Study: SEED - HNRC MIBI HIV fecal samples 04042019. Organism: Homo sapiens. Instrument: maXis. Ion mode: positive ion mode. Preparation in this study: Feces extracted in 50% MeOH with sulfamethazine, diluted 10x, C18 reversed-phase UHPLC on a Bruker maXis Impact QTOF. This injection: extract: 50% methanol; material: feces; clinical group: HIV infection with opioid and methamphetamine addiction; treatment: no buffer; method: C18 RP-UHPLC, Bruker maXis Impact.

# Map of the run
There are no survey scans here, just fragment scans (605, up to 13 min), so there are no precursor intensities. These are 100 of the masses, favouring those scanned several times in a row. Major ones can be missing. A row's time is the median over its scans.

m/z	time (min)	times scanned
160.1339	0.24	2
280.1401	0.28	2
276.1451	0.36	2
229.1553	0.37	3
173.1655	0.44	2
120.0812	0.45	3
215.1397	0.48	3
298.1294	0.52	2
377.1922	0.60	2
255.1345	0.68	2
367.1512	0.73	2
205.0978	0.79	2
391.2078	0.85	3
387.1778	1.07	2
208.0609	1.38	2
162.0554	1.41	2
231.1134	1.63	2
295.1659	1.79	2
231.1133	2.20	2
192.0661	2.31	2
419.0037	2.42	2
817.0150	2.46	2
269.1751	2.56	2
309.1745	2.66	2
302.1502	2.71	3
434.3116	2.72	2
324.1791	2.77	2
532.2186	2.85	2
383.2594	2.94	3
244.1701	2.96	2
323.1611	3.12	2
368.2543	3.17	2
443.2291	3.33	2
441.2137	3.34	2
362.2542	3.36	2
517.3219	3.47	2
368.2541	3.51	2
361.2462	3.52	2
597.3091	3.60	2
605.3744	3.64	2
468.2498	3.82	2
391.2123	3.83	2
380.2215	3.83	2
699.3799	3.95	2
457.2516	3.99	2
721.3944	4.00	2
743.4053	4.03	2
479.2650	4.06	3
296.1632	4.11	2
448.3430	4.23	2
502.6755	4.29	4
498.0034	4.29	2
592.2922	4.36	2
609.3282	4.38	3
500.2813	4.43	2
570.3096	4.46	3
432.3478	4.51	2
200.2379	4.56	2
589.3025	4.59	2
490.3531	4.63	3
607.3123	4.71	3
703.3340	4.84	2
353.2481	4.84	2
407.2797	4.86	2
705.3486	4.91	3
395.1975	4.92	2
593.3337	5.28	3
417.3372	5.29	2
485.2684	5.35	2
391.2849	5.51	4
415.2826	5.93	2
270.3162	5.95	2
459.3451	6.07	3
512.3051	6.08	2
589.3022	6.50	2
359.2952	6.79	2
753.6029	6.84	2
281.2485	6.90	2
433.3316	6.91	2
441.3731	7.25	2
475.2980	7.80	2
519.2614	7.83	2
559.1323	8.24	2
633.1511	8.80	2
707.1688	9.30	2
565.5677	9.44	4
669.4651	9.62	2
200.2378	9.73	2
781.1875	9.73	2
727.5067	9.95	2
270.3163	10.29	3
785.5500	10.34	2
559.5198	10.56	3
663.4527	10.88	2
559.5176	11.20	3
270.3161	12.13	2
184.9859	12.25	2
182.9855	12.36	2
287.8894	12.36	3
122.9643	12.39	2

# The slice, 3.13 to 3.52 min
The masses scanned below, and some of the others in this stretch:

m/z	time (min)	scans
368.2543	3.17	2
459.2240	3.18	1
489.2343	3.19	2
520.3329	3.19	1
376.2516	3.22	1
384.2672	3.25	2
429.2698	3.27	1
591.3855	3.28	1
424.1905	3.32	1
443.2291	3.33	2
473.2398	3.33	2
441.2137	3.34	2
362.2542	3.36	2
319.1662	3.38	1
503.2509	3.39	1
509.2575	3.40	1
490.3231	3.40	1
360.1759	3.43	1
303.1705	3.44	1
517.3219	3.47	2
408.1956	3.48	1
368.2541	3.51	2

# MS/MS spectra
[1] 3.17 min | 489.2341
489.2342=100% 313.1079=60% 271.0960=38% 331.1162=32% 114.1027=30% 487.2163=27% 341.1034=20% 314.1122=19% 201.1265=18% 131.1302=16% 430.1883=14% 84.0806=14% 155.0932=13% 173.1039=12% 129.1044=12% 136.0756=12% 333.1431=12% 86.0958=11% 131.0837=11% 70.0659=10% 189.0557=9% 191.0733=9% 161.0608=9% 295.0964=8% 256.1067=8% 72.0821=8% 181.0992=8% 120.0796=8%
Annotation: Low-mass fragments fit 131.1302 C5H15N4+, 114.1027 C5H12N3+, 86.0958 C5H12N+, 84.0806 C5H10N+, 70.0659 C4H8N+.

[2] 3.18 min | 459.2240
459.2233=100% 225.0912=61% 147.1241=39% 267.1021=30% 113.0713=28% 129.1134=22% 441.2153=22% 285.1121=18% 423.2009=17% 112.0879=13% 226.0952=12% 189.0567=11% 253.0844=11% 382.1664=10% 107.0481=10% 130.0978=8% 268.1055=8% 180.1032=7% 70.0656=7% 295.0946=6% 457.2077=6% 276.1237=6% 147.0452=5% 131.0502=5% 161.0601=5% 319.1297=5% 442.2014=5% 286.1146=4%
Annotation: Ion C23H31N4O6+, likely [M+H]+ of C23H30N4O6; structure open.
Fragment ions:
- 70.0656 C4H8N+
- 107.0481 C5H5N3+•
- 112.0879 C5H10N3+
- 113.0713 C5H9N2O+
- 129.1134 C5H13N4+
- 130.0978 C5H12N3O+
- 131.0502 C9H7O+
- 147.0452 C9H7O2+
- 147.1241 C5H15N4O+
- 161.0601 C10H9O2+
- 180.1032 C10H14NO2+
- 225.0912 C15H13O2+
- 253.0844 C14H11N3O2+•
- 267.1021 C17H15O3+
- 276.1237 C15H18NO4+
- 285.1121 C17H17O4+
- 295.0946 C13H15N2O6+
- 319.1297 C16H19N2O5+
- 382.1664 C22H24NO5+
- 441.2153 C23H29N4O5+
- 459.2233 C23H31N4O6+ (precursor)

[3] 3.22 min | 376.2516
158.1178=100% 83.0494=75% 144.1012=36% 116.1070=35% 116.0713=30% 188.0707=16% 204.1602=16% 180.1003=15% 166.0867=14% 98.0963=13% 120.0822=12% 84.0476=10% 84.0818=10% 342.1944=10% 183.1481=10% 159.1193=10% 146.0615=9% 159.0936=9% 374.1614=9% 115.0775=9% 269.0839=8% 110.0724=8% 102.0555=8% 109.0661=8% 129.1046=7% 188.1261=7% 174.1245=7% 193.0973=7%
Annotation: Low-mass fragments fit 116.0713 C5H10NO2+, 102.0555 C4H8NO2+, 98.0963 C6H12N+, 84.0818 C5H10N+.

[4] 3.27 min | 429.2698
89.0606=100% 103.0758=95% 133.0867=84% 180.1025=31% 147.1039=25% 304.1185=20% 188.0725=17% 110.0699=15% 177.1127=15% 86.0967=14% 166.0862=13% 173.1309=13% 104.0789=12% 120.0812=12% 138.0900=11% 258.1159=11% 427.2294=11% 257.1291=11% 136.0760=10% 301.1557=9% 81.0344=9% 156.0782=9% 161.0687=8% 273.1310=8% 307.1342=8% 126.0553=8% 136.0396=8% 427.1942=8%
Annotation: Low-mass fragments fit 133.0867 C6H13O3+, 120.0812 C8H10N+, 103.0758 C5H11O2+, 89.0606 C4H9O2+, 86.0967 C5H12N+, 81.0344 C5H5O+.

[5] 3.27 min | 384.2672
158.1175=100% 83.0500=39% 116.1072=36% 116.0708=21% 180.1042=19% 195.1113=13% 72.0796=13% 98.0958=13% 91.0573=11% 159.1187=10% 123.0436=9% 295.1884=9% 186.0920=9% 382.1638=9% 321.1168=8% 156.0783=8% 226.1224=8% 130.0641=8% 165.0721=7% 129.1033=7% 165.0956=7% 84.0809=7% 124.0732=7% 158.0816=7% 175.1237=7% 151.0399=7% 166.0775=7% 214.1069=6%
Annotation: Low-mass fragments fit 158.0816 C7H12NO3+, 129.1033 C6H13N2O+, 116.0708 C5H10NO2+, 98.0958 C6H12N+, 84.0809 C5H10N+, 83.0500 C5H7O+.

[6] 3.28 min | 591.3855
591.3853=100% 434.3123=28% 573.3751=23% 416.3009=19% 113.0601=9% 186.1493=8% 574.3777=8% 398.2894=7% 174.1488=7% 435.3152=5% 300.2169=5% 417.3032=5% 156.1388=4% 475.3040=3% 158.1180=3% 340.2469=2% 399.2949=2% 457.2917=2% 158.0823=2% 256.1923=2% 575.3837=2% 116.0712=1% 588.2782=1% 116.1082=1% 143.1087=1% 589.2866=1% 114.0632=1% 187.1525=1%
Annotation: Losses from the precursor: H2O to 573.3751. Low-mass fragments fit 158.1180 C8H16NO2+, 158.0823 C7H12NO3+, 156.1388 C9H18NO+, 113.0601 C6H9O2+.

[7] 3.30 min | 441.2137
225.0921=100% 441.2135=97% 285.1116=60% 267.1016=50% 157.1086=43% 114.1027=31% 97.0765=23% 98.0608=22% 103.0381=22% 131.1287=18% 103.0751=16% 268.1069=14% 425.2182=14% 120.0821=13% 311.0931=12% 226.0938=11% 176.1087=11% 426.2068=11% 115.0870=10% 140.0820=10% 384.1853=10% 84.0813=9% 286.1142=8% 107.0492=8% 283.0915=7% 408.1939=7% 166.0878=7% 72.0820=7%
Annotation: Ion C23H29N4O5+, likely [M+H]+ of C23H28N4O5; structure open. A better scan would help confirm this.
Fragment ions:
- 84.0813 C5H10N+
- 97.0765 C5H9N2+
- 98.0608 C5H8NO+
- 103.0751 C5H11O2+
- 107.0492 C7H7O+
- 114.1027 C5H12N3+
- 115.0870 C5H11N2O+
- 131.1287 C5H15N4+
- 140.0820 C6H10N3O+
- 157.1086 C6H13N4O+
- 225.0921 C15H13O2+
- 267.1016 C17H15O3+
- 311.0931 C18H15O5+
- 441.2135 C23H29N4O5+ (precursor)

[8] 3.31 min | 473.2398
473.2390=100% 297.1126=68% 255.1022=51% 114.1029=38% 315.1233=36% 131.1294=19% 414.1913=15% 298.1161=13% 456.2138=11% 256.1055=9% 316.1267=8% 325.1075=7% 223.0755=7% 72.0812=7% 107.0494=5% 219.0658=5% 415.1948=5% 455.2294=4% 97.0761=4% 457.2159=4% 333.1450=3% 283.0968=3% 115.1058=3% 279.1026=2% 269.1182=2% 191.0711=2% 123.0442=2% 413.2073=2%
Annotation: Losses from the precursor: NH3 to 456.2138. Formula candidates: C24H33N4O6+ 0.75. If right, neutral C24H32N4O6, [M+H]+. Under C24H33N4O6+: assigned ions: 456.2138 C24H30N3O6+, 455.2294 C24H31N4O5+, 414.1913 C23H28NO6+, 333.1450 C17H21N2O5+, 325.1075 C19H17O5+, 315.1233 C18H19O5+, 297.1126 C18H17O4+, 255.1022 C16H15O3+, 223.0755 C15H11O2+, 131.1294 C5H15N4+, 114.1029 C5H12N3+, 107.0494 C7H7O+, 97.0761 C5H9N2+, 72.0812 C4H10N+.

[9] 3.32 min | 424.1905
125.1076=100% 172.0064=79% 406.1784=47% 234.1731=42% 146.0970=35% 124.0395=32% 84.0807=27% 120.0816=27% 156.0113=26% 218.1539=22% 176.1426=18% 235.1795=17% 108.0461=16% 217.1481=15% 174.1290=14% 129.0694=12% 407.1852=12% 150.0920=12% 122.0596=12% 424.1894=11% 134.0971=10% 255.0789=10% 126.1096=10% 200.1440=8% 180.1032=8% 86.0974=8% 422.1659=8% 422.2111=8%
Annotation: Ion C20H30N3O5S+, likely [M+H]+ of C20H29N3O5S; structure open. Likely class: Benzene and substituted derivatives.
Fragment ions:
- 84.0807 C5H10N+
- 86.0974 C5H12N+
- 120.0816 C8H10N+
- 122.0596 C7H8NO+
- 124.0395 C6H6NO2+
- 125.1076 C7H13N2+
- 129.0694 C10H9+
- 134.0971 C9H12N+
- 146.0970 C10H12N+
- 150.0920 C9H12NO+
- 156.0113 C6H6NO2S+
- 172.0064 C6H6NO3S+
- 174.1290 C12H16N+
- 180.1032 C10H14NO2+
- 200.1440 C14H18N+
- 218.1539 C14H20NO+
- 234.1731 C14H22N2O+•
- 406.1784 C20H28N3O4S+
- 424.1894 C20H30N3O5S+ (precursor)

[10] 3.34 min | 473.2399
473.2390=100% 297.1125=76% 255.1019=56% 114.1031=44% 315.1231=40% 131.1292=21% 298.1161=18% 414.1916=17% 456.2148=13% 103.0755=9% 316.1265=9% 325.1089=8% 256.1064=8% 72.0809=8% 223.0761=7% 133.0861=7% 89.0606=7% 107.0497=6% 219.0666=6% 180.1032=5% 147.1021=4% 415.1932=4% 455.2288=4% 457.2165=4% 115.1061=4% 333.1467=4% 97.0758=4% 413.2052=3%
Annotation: Losses from the precursor: NH3 to 456.2148. Formula candidates: C24H33N4O6+ 0.71. If right, neutral C24H32N4O6, [M+H]+. Under C24H33N4O6+: assigned ions: 456.2148 C24H30N3O6+, 455.2288 C24H31N4O5+, 414.1916 C23H28NO6+, 333.1467 C17H21N2O5+, 325.1089 C19H17O5+, 315.1231 C18H19O5+, 297.1125 C18H17O4+, 255.1019 C16H15O3+, 223.0761 C15H11O2+, 180.1032 C10H14NO2+, 147.1021 C7H15O3+, 131.1292 C5H15N4+, 114.1031 C5H12N3+, 107.0497 C7H7O+, 103.0755 C5H11O2+, 97.0758 C5H9N2+, 72.0809 C4H10N+.

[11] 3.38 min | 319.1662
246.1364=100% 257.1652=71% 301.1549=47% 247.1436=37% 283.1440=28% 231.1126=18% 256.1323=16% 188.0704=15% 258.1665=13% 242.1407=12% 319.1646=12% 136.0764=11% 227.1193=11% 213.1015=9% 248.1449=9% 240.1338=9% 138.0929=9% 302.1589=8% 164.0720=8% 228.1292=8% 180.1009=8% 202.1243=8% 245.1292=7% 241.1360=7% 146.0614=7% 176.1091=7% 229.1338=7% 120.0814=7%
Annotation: Ion C17H23N2O4+, likely [M+H]+ of C17H22N2O4; structure open.
Fragment ions:
- 120.0814 C8H10N+
- 136.0764 C8H10NO+
- 146.0614 C9H8NO+
- 164.0720 C9H10NO2+
- 188.0704 C11H10NO2+
- 227.1193 C14H15N2O+
- 229.1338 C14H17N2O+
- 231.1126 C13H15N2O2+
- 242.1407 C12H20NO4+
- 245.1292 C14H17N2O2+
- 246.1364 C14H18N2O2+•
- 247.1436 C14H19N2O2+
- 257.1652 C16H21N2O+
- 283.1440 C17H19N2O2+
- 301.1549 C17H21N2O3+
- 319.1646 C17H23N2O4+ (precursor)

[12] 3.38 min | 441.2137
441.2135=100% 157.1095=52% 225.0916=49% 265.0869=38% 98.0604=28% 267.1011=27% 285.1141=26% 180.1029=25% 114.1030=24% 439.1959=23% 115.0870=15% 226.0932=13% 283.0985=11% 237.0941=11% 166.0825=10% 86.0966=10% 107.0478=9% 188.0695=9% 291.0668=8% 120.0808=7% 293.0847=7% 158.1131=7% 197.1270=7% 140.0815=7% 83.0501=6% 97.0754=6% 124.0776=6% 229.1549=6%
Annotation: Best ion formula, uncertain: C23H29N4O5+. A better scan would help confirm this.
Fragment ions:
- 83.0501 C5H7O+
- 86.0966 C5H12N+
- 97.0754 C5H9N2+
- 98.0604 C5H8NO+
- 107.0478 C5H5N3+•
- 114.1030 C5H12N3+
- 115.0870 C5H11N2O+
- 120.0808 C8H10N+
- 140.0815 C6H10N3O+
- 157.1095 C6H13N4O+
- 166.0825 C4H12N3O4+
- 180.1029 C10H14NO2+
- 225.0916 C15H13O2+
- 229.1549 C11H21N2O3+
- 265.0869 C17H13O3+
- 283.0985 C17H15O4+
- 285.1141 C17H17O4+
- 293.0847 C21H11NO+•
- 441.2135 C23H29N4O5+ (precursor)

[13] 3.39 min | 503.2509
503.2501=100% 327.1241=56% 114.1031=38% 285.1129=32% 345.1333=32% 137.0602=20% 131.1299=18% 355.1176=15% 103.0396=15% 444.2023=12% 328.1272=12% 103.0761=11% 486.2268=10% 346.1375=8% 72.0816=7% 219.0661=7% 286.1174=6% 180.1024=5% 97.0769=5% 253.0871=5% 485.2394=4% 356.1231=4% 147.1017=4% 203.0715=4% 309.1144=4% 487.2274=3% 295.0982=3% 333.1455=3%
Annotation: Ion C25H35N4O7+, likely [M+H]+ of C25H34N4O7; structure open.
Fragment ions:
- 72.0816 C4H10N+
- 97.0769 C5H9N2+
- 103.0396 C4H7O3+
- 103.0761 C5H11O2+
- 114.1031 C5H12N3+
- 131.1299 C5H15N4+
- 137.0602 C8H9O2+
- 147.1017 C7H15O3+
- 180.1024 C10H14NO2+
- 203.0715 C12H11O3+
- 253.0871 C16H13O3+
- 285.1129 C17H17O4+
- 295.0982 C18H15O4+
- 309.1144 C19H17O4+
- 327.1241 C19H19O5+
- 333.1455 C17H21N2O5+
- 345.1333 C19H21O6+
- 355.1176 C20H19O6+
- 444.2023 C24H30NO7+
- 485.2394 C25H33N4O6+
- 486.2268 C25H32N3O7+
- 503.2501 C25H35N4O7+ (precursor)

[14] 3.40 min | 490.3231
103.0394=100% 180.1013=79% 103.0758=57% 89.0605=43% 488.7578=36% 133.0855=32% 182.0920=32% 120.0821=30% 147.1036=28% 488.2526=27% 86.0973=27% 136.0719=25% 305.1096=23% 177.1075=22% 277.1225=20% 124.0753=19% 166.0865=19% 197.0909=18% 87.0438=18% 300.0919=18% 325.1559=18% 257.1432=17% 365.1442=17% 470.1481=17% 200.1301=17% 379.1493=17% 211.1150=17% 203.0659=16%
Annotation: Best ion formula, uncertain: C21H48NO11+.

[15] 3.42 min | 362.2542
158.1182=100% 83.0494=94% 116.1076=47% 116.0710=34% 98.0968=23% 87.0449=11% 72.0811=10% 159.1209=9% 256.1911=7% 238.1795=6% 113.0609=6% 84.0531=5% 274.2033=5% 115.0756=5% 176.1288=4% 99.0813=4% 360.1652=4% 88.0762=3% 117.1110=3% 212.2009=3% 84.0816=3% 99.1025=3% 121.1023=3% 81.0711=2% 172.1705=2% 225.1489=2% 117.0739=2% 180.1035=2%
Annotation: Formula candidates: C18H36NO6+ 0.76. Under C18H36NO6+: fragment formulas: 274.2033 C14H28NO4+, 256.1911 C14H26NO3+, 176.1288 C8H18NO3+, 158.1182 C8H16NO2+, 115.0756 C6H11O2+, 113.0609 C6H9O2+, 87.0449 C4H7O2+, 83.0494 C5H7O+.

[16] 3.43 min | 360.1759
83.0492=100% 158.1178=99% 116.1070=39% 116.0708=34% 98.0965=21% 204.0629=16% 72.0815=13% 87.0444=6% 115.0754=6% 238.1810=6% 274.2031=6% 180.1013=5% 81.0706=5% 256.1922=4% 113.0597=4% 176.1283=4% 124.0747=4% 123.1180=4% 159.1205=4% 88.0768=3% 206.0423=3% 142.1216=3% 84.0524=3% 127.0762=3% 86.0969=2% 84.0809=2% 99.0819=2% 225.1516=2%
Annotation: Low-mass fragments fit 116.0708 C5H10NO2+, 98.0965 C6H12N+, 87.0444 C4H7O2+, 72.0815 C4H10N+.

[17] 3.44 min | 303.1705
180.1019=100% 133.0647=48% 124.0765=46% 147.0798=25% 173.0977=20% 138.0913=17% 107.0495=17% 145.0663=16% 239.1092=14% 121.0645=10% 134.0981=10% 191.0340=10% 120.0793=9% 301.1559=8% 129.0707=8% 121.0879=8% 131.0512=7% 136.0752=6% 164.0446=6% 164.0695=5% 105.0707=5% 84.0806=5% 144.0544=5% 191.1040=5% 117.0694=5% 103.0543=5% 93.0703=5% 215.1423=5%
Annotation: Low-mass fragments fit 129.0707 C10H9+, 124.0765 C7H10NO+, 107.0495 C7H7O+, 105.0707 C8H9+, 84.0806 C5H10N+.

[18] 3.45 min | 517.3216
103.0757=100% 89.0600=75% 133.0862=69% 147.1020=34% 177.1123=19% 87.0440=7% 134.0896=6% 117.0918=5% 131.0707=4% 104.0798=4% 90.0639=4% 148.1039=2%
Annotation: Tentatively COCCOCCOCCOCCOCCOCCOCCOCCOCCOCCOCCO (C23H48O12, [M+H]+). Likely class: Organooxygen compounds.
Fragment ions:
- 87.0440 C4H7O2+
- 89.0600 C4H9O2+
- 103.0757 C5H11O2+
- 117.0918 C6H13O2+
- 131.0707 C6H11O3+
- 133.0862 C6H13O3+
- 147.1020 C7H15O3+
- 177.1123 C8H17O4+
Ranked candidates for C23H48O12 [M+H]+:
- COCCOCCOCCOCCOCCOCCOCCOCCOCCOCCOCCO: 70%
- other: 30%

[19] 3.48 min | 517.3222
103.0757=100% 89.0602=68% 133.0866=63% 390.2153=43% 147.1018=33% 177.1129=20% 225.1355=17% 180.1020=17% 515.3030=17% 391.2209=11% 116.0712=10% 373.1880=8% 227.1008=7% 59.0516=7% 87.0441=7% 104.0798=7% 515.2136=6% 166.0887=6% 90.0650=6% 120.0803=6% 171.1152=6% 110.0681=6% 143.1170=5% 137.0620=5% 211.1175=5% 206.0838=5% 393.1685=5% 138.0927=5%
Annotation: Low-mass fragments fit 133.0866 C6H13O3+, 120.0803 C8H10N+, 116.0712 C5H10NO2+, 103.0757 C5H11O2+, 89.0602 C4H9O2+, 87.0441 C4H7O2+.

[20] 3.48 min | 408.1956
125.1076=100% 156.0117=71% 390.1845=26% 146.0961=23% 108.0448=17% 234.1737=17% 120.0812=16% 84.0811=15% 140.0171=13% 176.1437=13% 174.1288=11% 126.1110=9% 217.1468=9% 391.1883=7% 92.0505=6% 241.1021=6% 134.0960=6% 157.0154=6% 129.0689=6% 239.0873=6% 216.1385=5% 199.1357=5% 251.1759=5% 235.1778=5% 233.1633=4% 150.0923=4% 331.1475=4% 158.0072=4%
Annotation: Tentatively CC(C)(O)CN(CC(O)C(N)Cc1ccccc1)S(=O)(=O)c1ccc(N)cc1 (C20H29N3O4S, [M+H]+). Likely class: Benzene and substituted derivatives.
Fragment ions:
- 84.0811 C5H10N+
- 92.0505 C6H6N+
- 108.0448 C6H6NO+
- 120.0812 C8H10N+
- 125.1076 C7H13N2+
- 134.0960 C9H12N+
- 140.0171 C6H6NOS+
- 146.0961 C10H12N+
- 150.0923 C9H12NO+
- 156.0117 C6H6NO2S+
- 174.1288 C12H16N+
- 176.1437 C12H18N+
- 216.1385 C14H18NO+
- 234.1737 C14H22N2O+•
- 251.1759 C14H23N2O2+
- 331.1475 C18H23N2O2S+
- 390.1845 C20H28N3O3S+
Ranked candidates for C20H29N3O4S [M+H]+:
- CC(C)(O)CN(CC(O)C(N)Cc1ccccc1)S(=O)(=O)c1ccc(N)cc1: 54%
- other: 46%

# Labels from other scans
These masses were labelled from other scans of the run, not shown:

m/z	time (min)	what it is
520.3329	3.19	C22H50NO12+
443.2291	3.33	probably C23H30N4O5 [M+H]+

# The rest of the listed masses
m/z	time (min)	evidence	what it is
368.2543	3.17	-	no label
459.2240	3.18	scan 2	probably C23H30N4O6 [M+H]+
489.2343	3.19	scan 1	no label
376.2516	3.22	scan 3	no label
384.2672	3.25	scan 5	no label
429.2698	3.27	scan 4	no label
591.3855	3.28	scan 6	no label
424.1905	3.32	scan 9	probably C20H29N3O5S [M+H]+
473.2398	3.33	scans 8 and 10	no label
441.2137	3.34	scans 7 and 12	probably C23H28N4O5 [M+H]+
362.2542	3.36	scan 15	no label
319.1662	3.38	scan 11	probably C17H22N2O4 [M+H]+
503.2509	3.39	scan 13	probably C25H34N4O7 [M+H]+
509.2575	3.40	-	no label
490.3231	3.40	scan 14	tentatively C21H48NO11+
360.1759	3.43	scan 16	no label
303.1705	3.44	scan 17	no label
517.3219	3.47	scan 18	tentatively COCCOCCOCCOCCOCCOCCOCCOCCOCCOCCOCCO, C23H48O12 [M+H]+, usually a lab contaminant
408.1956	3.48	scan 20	tentatively CC(C)(O)CN(CC(O)C(N)Cc1ccccc1)S(=O)(=O)c1ccc(N)cc1, C20H29N3O4S [M+H]+
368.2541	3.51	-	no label